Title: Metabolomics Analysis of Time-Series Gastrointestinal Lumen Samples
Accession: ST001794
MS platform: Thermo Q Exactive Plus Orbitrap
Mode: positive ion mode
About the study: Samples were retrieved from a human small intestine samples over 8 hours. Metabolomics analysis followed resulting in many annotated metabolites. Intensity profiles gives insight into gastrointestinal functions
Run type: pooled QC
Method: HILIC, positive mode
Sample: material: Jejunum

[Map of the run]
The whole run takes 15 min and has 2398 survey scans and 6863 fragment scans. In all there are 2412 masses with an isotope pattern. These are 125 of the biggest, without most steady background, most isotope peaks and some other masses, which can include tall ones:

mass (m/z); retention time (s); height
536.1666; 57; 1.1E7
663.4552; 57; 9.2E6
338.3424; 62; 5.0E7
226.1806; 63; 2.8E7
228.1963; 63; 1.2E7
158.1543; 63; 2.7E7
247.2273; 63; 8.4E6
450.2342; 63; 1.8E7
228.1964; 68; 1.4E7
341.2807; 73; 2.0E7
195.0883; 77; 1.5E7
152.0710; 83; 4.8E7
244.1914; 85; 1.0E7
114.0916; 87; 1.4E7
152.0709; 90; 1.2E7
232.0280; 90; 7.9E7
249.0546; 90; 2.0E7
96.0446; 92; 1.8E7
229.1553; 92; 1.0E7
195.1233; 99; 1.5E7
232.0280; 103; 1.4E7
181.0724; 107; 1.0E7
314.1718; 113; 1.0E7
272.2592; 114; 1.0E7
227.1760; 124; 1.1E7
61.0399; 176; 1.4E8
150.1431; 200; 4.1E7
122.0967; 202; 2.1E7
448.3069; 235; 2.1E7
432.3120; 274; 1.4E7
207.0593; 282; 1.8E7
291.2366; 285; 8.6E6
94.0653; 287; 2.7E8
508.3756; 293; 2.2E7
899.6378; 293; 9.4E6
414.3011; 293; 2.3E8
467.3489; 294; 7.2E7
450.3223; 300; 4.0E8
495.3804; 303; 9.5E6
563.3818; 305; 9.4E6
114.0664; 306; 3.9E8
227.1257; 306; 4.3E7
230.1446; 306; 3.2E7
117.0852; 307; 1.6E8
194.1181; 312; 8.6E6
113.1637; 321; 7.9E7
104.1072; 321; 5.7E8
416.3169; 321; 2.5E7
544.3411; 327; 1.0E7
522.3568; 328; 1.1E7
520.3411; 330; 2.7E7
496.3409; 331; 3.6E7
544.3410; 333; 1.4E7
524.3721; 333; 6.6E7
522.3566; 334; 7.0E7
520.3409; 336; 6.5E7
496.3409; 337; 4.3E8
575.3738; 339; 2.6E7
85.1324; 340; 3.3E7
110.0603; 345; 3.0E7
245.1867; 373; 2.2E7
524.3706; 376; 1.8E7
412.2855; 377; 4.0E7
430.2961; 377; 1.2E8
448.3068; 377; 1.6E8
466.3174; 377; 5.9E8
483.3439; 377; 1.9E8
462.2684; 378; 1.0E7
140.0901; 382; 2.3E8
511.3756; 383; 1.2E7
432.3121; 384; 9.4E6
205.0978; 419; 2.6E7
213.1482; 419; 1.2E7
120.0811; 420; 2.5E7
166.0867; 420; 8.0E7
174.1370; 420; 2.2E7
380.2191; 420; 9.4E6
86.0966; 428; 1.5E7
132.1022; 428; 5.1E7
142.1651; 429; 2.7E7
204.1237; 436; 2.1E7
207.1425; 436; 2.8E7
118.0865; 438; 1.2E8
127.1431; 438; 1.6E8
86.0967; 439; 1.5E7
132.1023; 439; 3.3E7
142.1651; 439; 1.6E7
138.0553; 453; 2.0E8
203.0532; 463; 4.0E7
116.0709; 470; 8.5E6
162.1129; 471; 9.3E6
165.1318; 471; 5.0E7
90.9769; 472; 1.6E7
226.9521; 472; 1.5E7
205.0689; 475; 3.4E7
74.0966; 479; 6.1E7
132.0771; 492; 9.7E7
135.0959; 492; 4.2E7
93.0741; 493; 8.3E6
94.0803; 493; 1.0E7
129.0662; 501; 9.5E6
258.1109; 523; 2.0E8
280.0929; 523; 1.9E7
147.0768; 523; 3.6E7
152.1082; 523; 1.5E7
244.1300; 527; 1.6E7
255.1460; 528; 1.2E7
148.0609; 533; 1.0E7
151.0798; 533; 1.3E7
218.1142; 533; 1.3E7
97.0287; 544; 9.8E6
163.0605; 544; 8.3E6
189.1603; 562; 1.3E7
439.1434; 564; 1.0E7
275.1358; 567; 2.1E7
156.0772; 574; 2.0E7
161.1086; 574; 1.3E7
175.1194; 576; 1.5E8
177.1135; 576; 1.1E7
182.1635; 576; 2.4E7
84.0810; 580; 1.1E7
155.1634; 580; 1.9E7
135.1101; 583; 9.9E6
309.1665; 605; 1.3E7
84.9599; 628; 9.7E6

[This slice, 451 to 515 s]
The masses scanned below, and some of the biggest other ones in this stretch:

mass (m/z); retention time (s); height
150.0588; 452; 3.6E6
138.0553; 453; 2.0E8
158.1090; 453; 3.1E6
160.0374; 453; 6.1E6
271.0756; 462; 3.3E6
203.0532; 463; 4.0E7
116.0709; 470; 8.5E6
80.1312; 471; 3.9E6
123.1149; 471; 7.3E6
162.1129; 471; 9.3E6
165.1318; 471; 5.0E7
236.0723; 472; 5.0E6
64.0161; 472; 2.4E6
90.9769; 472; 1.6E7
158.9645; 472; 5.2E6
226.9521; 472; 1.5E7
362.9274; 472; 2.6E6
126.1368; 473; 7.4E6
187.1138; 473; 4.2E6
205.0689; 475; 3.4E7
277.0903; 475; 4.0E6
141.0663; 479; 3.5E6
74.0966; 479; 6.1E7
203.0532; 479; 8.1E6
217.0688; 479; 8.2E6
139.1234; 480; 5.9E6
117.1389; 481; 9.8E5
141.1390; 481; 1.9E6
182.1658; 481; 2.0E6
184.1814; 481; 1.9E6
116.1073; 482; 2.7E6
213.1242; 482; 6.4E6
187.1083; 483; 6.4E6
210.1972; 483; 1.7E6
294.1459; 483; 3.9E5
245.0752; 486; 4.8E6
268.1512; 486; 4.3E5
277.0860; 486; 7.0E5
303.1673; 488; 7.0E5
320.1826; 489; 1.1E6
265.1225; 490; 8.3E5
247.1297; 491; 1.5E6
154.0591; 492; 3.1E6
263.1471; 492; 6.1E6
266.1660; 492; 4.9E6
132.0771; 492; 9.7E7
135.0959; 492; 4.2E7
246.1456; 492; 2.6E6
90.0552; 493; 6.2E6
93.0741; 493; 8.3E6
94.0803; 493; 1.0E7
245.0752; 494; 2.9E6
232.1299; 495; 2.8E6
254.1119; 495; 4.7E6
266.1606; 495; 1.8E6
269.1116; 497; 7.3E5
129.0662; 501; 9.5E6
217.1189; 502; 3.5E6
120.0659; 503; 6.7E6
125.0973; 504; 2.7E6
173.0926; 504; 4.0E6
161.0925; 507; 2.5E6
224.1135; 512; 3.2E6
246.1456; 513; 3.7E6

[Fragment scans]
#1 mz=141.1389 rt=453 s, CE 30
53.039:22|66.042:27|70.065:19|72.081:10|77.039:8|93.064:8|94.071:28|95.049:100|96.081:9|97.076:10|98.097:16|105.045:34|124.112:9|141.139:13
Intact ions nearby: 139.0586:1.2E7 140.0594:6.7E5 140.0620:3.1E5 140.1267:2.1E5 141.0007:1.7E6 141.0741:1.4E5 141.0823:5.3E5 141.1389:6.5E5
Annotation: Likely formula C8H16N2 ([M+H]+, ion C8H17N2+). Some main peaks are unassigned, so the spectrum may be mixed. The spectrum may be mixed.

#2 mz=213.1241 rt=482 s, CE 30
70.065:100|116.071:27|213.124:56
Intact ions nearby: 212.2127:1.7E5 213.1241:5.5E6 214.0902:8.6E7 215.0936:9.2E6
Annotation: Likely formula C10H16N2O3 ([M+H]+, ion C10H17N2O3+). Class: Carboxylic acids and derivatives.
Fragment ions: 70.065 C4H8N+; 116.071 C5H10NO2+ loss of C5H7NO; 213.124 C10H17N2O3+ precursor
Ranked candidates for C10H16N2O3 [M+H]+: Pro-Pro, O=C(O)C1CCCN1C(=O)C1CCCN1: 0.48; not listed: 0.52

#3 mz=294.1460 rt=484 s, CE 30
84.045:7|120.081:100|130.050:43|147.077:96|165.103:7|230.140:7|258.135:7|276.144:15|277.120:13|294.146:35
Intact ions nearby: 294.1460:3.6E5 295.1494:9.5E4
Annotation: Tentative: Phe-Gln (C14H19N3O4, [M+H]+), NC(=O)CCC(NC(=O)C(N)Cc1ccccc1)C(=O)O, or a close isomer. Class: Organic acids and derivatives > Carboxylic acids and derivatives.
Fragment ions: 84.045 C4H6NO+; 120.081 C8H10N+; 130.050 C5H8NO3+; 147.077 C5H11N2O3+; 165.103 C9H13N2O+; 277.120 C14H17N2O4+ loss of NH3; 294.146 C14H20N3O4+ precursor

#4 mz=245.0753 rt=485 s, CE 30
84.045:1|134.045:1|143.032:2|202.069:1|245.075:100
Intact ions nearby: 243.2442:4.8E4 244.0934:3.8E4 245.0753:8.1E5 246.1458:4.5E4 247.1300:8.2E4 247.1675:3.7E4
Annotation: Likely formula C7H14N2O6 ([M+Na]+, ion C7H14N2NaO6+).
Fragment ions: 84.045 C4H6NO+; 134.045 C4H8NO4+; 143.032 C4H8NaO4+; 202.069 C6H13NNaO5+ loss of HNCO; 245.075 C7H14N2NaO6+ precursor
Ranked candidates for C7H14N2O6 [M+Na]+: NC(=O)NC1OC(CO)C(O)C(O)C1O: 0.21; Antibiotic SF 1933, NC(=O)NC(C=O)C(O)C(O)C(O)CO: 0.13; Antibiotic CV-1, O=C1NC(O)C(C(O)C(O)C(O)CO)N1: 0.06; not listed: 0.60

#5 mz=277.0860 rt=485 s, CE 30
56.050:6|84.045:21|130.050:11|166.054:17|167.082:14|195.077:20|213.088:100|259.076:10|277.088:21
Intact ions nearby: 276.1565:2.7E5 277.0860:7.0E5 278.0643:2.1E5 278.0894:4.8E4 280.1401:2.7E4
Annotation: Ion formula C10H17N2O5S+; adduct and structure open. Class: Carboxylic acids and derivatives.
Fragment ions: 56.050 C3H6N+; 84.045 C4H6NO+; 130.050 C5H8NO3+; 166.054 C5H12NO3S+; 167.082 C8H11N2O2+; 195.077 C9H11N2O3+; 213.088 C9H13N2O4+ loss of CH4OS; 259.076 C10H15N2O4S+ loss of H2O; 277.088 C10H17N2O5S+ precursor

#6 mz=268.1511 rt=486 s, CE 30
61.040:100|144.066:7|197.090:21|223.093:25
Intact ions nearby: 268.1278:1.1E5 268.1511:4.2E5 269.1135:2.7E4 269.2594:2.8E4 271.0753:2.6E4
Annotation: Formula candidates: C9H22N3O6+, score 0.66. If right, neutral C9H21N3O6, [M+H]+. Under C9H22N3O6+: peaks explained: 223.093 C7H15N2O6+, 144.066 C6H10NO3+. Precursor loses C2H7N to 223.093.

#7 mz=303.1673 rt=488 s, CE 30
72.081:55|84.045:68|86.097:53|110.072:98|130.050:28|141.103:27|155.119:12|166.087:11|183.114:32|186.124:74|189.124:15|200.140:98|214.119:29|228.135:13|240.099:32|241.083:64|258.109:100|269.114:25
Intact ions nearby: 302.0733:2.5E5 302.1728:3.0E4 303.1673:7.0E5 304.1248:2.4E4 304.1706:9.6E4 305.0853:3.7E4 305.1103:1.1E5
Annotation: Likely formula C12H22N4O5 ([M+H]+, ion C12H23N4O5+).
Fragment ions: 72.081 C4H10N+; 84.045 C4H6NO+; 86.097 C5H12N+; 110.072 C5H8N3+; 130.050 C5H8NO3+; 141.103 C7H13N2O+; 155.119 C8H15N2O+; 166.087 C9H12NO2+; 183.114 C9H15N2O2+; 186.124 C8H16N3O2+; 189.124 C8H17N2O3+; 200.140 C9H18N3O2+; 214.119 C9H16N3O3+ loss of C3H7NO2; 228.135 C10H18N3O3+ loss of C2H5NO2; 240.099 C10H14N3O4+; 258.109 C10H16N3O5+ loss of C2H7N

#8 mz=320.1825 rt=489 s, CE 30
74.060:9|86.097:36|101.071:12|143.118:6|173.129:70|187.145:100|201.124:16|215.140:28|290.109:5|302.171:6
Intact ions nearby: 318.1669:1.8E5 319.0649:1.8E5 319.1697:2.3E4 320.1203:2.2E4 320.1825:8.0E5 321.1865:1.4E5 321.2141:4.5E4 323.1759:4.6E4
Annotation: Likely formula C13H25N3O6 ([M+H]+, ion C13H26N3O6+). Class: Polypeptides.
Fragment ions: 74.060 C3H8NO+; 86.097 C5H12N+; 101.071 C4H9N2O+; 143.118 C7H15N2O+; 173.129 C8H17N2O2+; 187.145 C9H19N2O2+; 201.124 C9H17N2O3+; 215.140 C10H19N2O3+; 302.171 C13H24N3O5+ loss of H2O
Ranked candidates for C13H25N3O6 [M+H]+: Thr-Leu-Ser, CC(C)CC(NC(=O)C(N)C(C)O)C(=O)NC(CO)C(=O)O: 0.06; Ser-Leu-Thr, CC(C)CC(NC(=O)C(N)CO)C(=O)NC(C(=O)O)C(C)O: 0.04; not listed: 0.90

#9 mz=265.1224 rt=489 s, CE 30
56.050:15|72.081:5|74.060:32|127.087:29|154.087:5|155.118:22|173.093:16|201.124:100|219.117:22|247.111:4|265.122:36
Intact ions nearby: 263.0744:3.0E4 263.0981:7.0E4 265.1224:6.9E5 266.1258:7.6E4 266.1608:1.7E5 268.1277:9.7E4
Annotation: Likely formula C10H20N2O4S ([M+H]+, ion C10H21N2O4S+). Class: Carboxylic acids and derivatives.
Fragment ions: 56.050 C3H6N+; 72.081 C4H10N+; 74.060 C3H8NO+; 127.087 C6H11N2O+; 154.087 C8H12NO2+; 155.118 C8H15N2O+; 173.093 C7H13N2O3+ loss of C3H8OS; 201.124 C9H17N2O3+ loss of CH4OS; 219.117 C9H19N2O2S+ loss of CH2O2; 247.111 C10H19N2O3S+ loss of H2O; 265.122 C10H21N2O4S+ precursor
Ranked candidates for C10H20N2O4S [M+H]+: CC(C)C(NC(=O)C(N)CCS(C)=O)C(=O)O (in silico): 0.19; not listed: 0.81

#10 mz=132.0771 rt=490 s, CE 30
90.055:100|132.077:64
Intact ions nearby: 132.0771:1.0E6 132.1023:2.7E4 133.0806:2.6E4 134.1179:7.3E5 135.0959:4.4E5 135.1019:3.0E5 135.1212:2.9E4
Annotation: [M+H]+ of C4H9N3O2, probably Creatine, CN(CC(=O)O)C(=N)N. Class: Carboxylic acids and derivatives.
Fragment ions: 90.055 C3H8NO2+ loss of CH2N2; 132.077 C4H10N3O2+ precursor
Ranked candidates for C4H9N3O2 [M+H]+: Creatine, CN(CC(=O)O)C(=N)N: 0.86; not listed: 0.14

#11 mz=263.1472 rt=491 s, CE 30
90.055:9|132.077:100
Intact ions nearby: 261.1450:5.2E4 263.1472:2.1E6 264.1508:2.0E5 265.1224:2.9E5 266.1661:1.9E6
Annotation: Comes out with scan 10, and together they fit one molecule, C4H9N3O2, as [M+H]+ there and [2M+H]+ here. That would make the ion C8H19N6O4+.
Fragment ions: 90.055 C3H8NO2+; 132.077 C4H10N3O2+

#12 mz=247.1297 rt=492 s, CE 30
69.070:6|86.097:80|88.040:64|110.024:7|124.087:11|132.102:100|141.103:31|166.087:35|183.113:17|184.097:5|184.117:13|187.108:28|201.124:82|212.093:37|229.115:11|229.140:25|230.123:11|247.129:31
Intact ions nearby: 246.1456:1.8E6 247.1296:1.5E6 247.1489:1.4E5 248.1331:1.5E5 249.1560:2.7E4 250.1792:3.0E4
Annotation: C10H18N2O5, [M+H]+: aspartylleucine or an isomer (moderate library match). CC(C)CC(NC(=O)C(N)CC(=O)O)C(=O)O. Class: Carboxylic acids and derivatives.
Fragment ions: 69.070 C5H9+; 86.097 C5H12N+; 88.040 C3H6NO2+; 110.024 C5H4NO2+; 132.102 C6H14NO2+; 141.103 C7H13N2O+; 166.087 C9H12NO2+; 183.113 C9H15N2O2+ loss of CH2O2 + H2O; 184.097 C9H14NO3+ loss of CH5NO2; 187.108 C8H15N2O3+ loss of C2H4O2; 201.124 C9H17N2O3+ loss of CH2O2; 212.093 C10H14NO4+ loss of H2O + NH3; 247.129 C10H19N2O5+ precursor

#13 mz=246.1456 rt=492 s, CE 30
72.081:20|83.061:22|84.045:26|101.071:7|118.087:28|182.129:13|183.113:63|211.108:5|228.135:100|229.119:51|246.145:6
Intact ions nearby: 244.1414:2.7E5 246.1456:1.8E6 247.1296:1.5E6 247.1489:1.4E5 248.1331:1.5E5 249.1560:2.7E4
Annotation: Likely formula C10H19N3O4 ([M+H]+, ion C10H20N3O4+). Class: Carboxylic acids and derivatives.
Fragment ions: 72.081 C4H10N+; 83.061 C4H7N2+; 84.045 C4H6NO+; 101.071 C4H9N2O+; 118.087 C5H12NO2+; 182.129 C9H16N3O+ loss of CH2O2 + H2O; 183.113 C9H15N2O2+ loss of CH5NO2; 211.108 C10H15N2O3+ loss of H2O + NH3; 228.135 C10H18N3O3+ loss of H2O; 229.119 C10H17N2O4+ loss of NH3; 246.145 C10H20N3O4+ precursor
Ranked candidates for C10H19N3O4 [M+H]+: Glutaminyl-Valine, CC(C)C(NC(=O)C(N)CCC(N)=O)C(=O)O: 0.45; not listed: 0.55

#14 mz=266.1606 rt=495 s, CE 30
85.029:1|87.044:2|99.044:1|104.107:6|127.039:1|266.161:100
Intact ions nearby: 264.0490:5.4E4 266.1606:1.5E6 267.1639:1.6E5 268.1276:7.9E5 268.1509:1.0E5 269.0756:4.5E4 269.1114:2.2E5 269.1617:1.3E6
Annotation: Ion formula C11H24NO6+; adduct and structure open. Class: Organooxygen compounds.
Fragment ions: 85.029 C4H5O2+; 87.044 C4H7O2+; 99.044 C5H7O2+; 104.107 C5H14NO+; 127.039 C6H7O3+; 266.161 C11H24NO6+ precursor

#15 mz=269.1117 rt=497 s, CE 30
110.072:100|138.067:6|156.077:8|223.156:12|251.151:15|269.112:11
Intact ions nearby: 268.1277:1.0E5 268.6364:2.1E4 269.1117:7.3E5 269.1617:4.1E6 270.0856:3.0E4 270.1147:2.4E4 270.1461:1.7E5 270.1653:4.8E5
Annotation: Ion formula C10H18N2NaO5+; adduct and structure open. Another ion of the same compound would help confirm this. The spectrum may be mixed.

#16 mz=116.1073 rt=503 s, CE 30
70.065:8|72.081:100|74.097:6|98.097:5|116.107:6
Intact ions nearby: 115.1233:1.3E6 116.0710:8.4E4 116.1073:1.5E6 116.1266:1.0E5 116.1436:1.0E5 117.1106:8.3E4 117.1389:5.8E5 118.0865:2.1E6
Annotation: Ion formula C6H14NO+; adduct and structure open.
Fragment ions: 70.065 C4H8N+ loss of C2H6O; 72.081 C4H10N+ loss of C2H4O; 74.097 C4H12N+ loss of C2H2O; 98.097 C6H12N+ loss of H2O; 116.107 C6H14NO+ precursor

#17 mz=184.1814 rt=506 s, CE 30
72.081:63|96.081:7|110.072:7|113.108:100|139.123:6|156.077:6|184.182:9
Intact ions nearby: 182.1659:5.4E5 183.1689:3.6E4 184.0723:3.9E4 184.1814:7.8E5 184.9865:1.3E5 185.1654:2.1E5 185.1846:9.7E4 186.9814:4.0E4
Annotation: Ion formula C10H22N3+; adduct and structure open.
Fragment ions: 72.081 C4H10N+; 96.081 C6H10N+ loss of C4H12N2; 113.108 C6H13N2+ loss of C4H9N; 139.123 C8H15N2+ loss of C2H7N; 184.182 C10H22N3+ precursor

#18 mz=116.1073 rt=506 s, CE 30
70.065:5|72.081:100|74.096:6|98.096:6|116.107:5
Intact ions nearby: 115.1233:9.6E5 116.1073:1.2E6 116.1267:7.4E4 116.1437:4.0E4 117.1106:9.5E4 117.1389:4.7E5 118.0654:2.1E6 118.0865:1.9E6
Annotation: Ion formula C6H14NO+; adduct and structure open.
Fragment ions: 70.065 C4H8N+ loss of C2H6O; 72.081 C4H10N+ loss of C2H4O; 74.096 C4H12N+ loss of C2H2O; 98.096 C6H12N+ loss of H2O; 116.107 C6H14NO+ precursor

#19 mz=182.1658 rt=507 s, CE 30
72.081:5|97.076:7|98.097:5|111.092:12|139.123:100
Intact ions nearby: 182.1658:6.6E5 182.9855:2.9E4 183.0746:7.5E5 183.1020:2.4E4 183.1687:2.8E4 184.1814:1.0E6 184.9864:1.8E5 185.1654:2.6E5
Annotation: Likely formula C10H19N3 ([M+H]+, ion C10H20N3+).
Fragment ions: 72.081 C4H10N+; 97.076 C5H9N2+ loss of C5H11N; 98.097 C6H12N+ loss of C4H8N2; 111.092 C6H11N2+ loss of C4H9N; 139.123 C8H15N2+ loss of C2H5N

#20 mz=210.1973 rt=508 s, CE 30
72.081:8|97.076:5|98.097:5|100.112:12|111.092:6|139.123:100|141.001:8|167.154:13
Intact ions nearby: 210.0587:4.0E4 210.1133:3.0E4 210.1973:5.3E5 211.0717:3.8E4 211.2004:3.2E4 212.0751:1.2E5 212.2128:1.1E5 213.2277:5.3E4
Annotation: Ion formula C12H24N3+; adduct and structure open.
Fragment ions: 72.081 C4H10N+; 97.076 C5H9N2+; 98.097 C6H12N+; 100.112 C6H14N+; 111.092 C6H11N2+ loss of C6H13N; 139.123 C8H15N2+ loss of C4H9N; 167.154 C10H19N2+ loss of C2H5N

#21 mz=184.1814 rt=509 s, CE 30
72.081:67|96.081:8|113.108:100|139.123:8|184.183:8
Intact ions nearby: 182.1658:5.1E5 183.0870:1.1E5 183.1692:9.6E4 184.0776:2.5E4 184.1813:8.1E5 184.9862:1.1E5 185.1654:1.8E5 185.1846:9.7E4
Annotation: Ion formula C10H22N3+; adduct and structure open.
Fragment ions: 72.081 C4H10N+; 96.081 C6H10N+ loss of C4H12N2; 113.108 C6H13N2+ loss of C4H9N; 139.123 C8H15N2+ loss of C2H7N; 184.183 C10H22N3+ precursor

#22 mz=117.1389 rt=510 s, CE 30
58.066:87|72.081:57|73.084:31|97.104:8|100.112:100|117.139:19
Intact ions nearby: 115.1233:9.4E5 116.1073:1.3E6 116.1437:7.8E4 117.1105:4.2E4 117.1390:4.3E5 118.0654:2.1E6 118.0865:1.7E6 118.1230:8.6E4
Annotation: Likely formula C6H16N2 ([M+H]+, ion C6H17N2+). Class: Organonitrogen compounds.
Fragment ions: 58.066 C3H8N+ loss of C3H9N; 72.081 C4H10N+ loss of C2H7N; 100.112 C6H14N+ loss of NH3; 117.139 C6H17N2+ precursor

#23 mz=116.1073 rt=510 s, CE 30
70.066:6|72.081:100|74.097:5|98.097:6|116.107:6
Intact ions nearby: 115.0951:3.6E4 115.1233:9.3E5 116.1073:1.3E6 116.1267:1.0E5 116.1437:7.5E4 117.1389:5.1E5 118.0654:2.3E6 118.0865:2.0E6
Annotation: Ion formula C6H14NO+; adduct and structure open.
Fragment ions: 70.066 C4H8N+ loss of C2H6O; 72.081 C4H10N+ loss of C2H4O; 74.097 C4H12N+ loss of C2H2O; 98.097 C6H12N+ loss of H2O; 116.107 C6H14NO+ precursor

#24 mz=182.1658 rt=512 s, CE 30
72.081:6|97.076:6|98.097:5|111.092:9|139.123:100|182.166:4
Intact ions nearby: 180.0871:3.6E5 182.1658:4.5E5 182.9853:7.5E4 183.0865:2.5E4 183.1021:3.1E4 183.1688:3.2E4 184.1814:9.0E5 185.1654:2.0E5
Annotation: Likely formula C10H19N3 ([M+H]+, ion C10H20N3+).
Fragment ions: 72.081 C4H10N+; 97.076 C5H9N2+ loss of C5H11N; 98.097 C6H12N+ loss of C4H8N2; 111.092 C6H11N2+ loss of C4H9N; 139.123 C8H15N2+ loss of C2H5N; 182.166 C10H20N3+ precursor

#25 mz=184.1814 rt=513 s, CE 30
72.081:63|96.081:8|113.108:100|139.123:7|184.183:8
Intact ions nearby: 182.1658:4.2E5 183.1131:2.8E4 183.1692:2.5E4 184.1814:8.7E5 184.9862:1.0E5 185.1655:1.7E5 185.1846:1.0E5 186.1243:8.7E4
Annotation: Ion formula C10H22N3+; adduct and structure open.
Fragment ions: 72.081 C4H10N+; 96.081 C6H10N+ loss of C4H12N2; 113.108 C6H13N2+ loss of C4H9N; 139.123 C8H15N2+ loss of C2H7N; 184.183 C10H22N3+ precursor

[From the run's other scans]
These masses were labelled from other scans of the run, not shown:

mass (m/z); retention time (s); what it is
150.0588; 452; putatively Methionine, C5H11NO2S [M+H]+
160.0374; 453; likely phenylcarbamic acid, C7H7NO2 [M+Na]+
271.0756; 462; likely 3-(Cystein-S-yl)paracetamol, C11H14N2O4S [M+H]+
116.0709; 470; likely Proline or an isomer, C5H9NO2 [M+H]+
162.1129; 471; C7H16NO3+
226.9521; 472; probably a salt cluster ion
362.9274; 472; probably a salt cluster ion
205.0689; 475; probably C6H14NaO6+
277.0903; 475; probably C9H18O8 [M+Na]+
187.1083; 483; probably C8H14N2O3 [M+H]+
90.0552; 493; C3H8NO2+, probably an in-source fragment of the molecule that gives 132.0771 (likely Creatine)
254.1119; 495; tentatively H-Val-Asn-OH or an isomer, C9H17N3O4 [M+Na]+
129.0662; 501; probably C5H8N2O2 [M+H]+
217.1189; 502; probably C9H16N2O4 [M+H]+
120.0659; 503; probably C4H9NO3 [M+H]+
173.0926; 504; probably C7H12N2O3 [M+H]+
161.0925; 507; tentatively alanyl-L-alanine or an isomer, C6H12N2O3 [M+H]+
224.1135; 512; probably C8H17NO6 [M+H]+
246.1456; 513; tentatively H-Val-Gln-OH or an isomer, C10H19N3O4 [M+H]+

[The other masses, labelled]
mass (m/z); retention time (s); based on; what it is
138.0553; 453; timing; probably [M+H]+ of the molecule that gives 160.0374 (likely phenylcarbamic acid)
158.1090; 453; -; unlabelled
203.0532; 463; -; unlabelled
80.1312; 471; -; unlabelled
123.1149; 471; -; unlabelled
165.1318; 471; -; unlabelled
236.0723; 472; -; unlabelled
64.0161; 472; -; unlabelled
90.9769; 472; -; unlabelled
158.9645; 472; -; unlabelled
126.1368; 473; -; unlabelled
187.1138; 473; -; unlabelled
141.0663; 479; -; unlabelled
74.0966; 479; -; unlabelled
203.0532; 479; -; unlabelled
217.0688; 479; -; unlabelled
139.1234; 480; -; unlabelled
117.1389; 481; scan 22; probably C6H16N2 [M+H]+
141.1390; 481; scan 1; probably C8H16N2 [M+H]+ (the spectrum may be mixed)
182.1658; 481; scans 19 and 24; probably C10H19N3 [M+H]+
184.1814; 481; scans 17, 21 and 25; C10H22N3+
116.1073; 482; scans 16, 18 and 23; C6H14NO+
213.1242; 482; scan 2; probably C10H16N2O3 [M+H]+
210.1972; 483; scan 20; C12H24N3+
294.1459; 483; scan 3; tentatively Phe-Gln or an isomer, C14H19N3O4 [M+H]+
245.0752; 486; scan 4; probably C7H14N2O6 [M+Na]+
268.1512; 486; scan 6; unlabelled
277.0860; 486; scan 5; C10H17N2O5S+
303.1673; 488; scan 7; probably C12H22N4O5 [M+H]+
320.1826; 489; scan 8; probably C13H25N3O6 [M+H]+
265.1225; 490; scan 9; probably C10H20N2O4S [M+H]+
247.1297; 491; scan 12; tentatively aspartylleucine or an isomer, C10H18N2O5 [M+H]+
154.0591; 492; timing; probably [M+Na]+ of the molecule that gives 132.0771 (likely Creatine)
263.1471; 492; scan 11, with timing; probably [2M+H]+ of the molecule that gives 132.0771 (likely Creatine)
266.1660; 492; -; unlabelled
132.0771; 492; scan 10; likely Creatine, C4H9N3O2 [M+H]+
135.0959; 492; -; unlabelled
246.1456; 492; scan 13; probably C10H19N3O4 [M+H]+
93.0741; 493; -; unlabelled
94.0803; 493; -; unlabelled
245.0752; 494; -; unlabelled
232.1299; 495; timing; probably [M+H]+ of the molecule that gives 254.1119 (tentatively H-Val-Asn-OH or an isomer)
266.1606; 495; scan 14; C11H24NO6+
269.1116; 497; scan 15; probably C10H18N2NaO5+ (the spectrum may be mixed)
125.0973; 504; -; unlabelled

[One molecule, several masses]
- At 453 s, 2 masses probably come from one molecule, likely phenylcarbamic acid (C7H7NO2): 160.0374 [M+Na]+ and 138.0553 [M+H]+.
- At 492 s, 4 masses probably come from one molecule, likely Creatine (C4H9N3O2): 132.0771 [M+H]+, 154.0591 [M+Na]+, 263.1471 [2M+H]+ and 90.0552 fragment.
- At 495 s, 2 masses probably come from one molecule, tentatively H-Val-Asn-OH or an isomer (C9H17N3O4): 254.1119 [M+Na]+ and 232.1299 [M+H]+.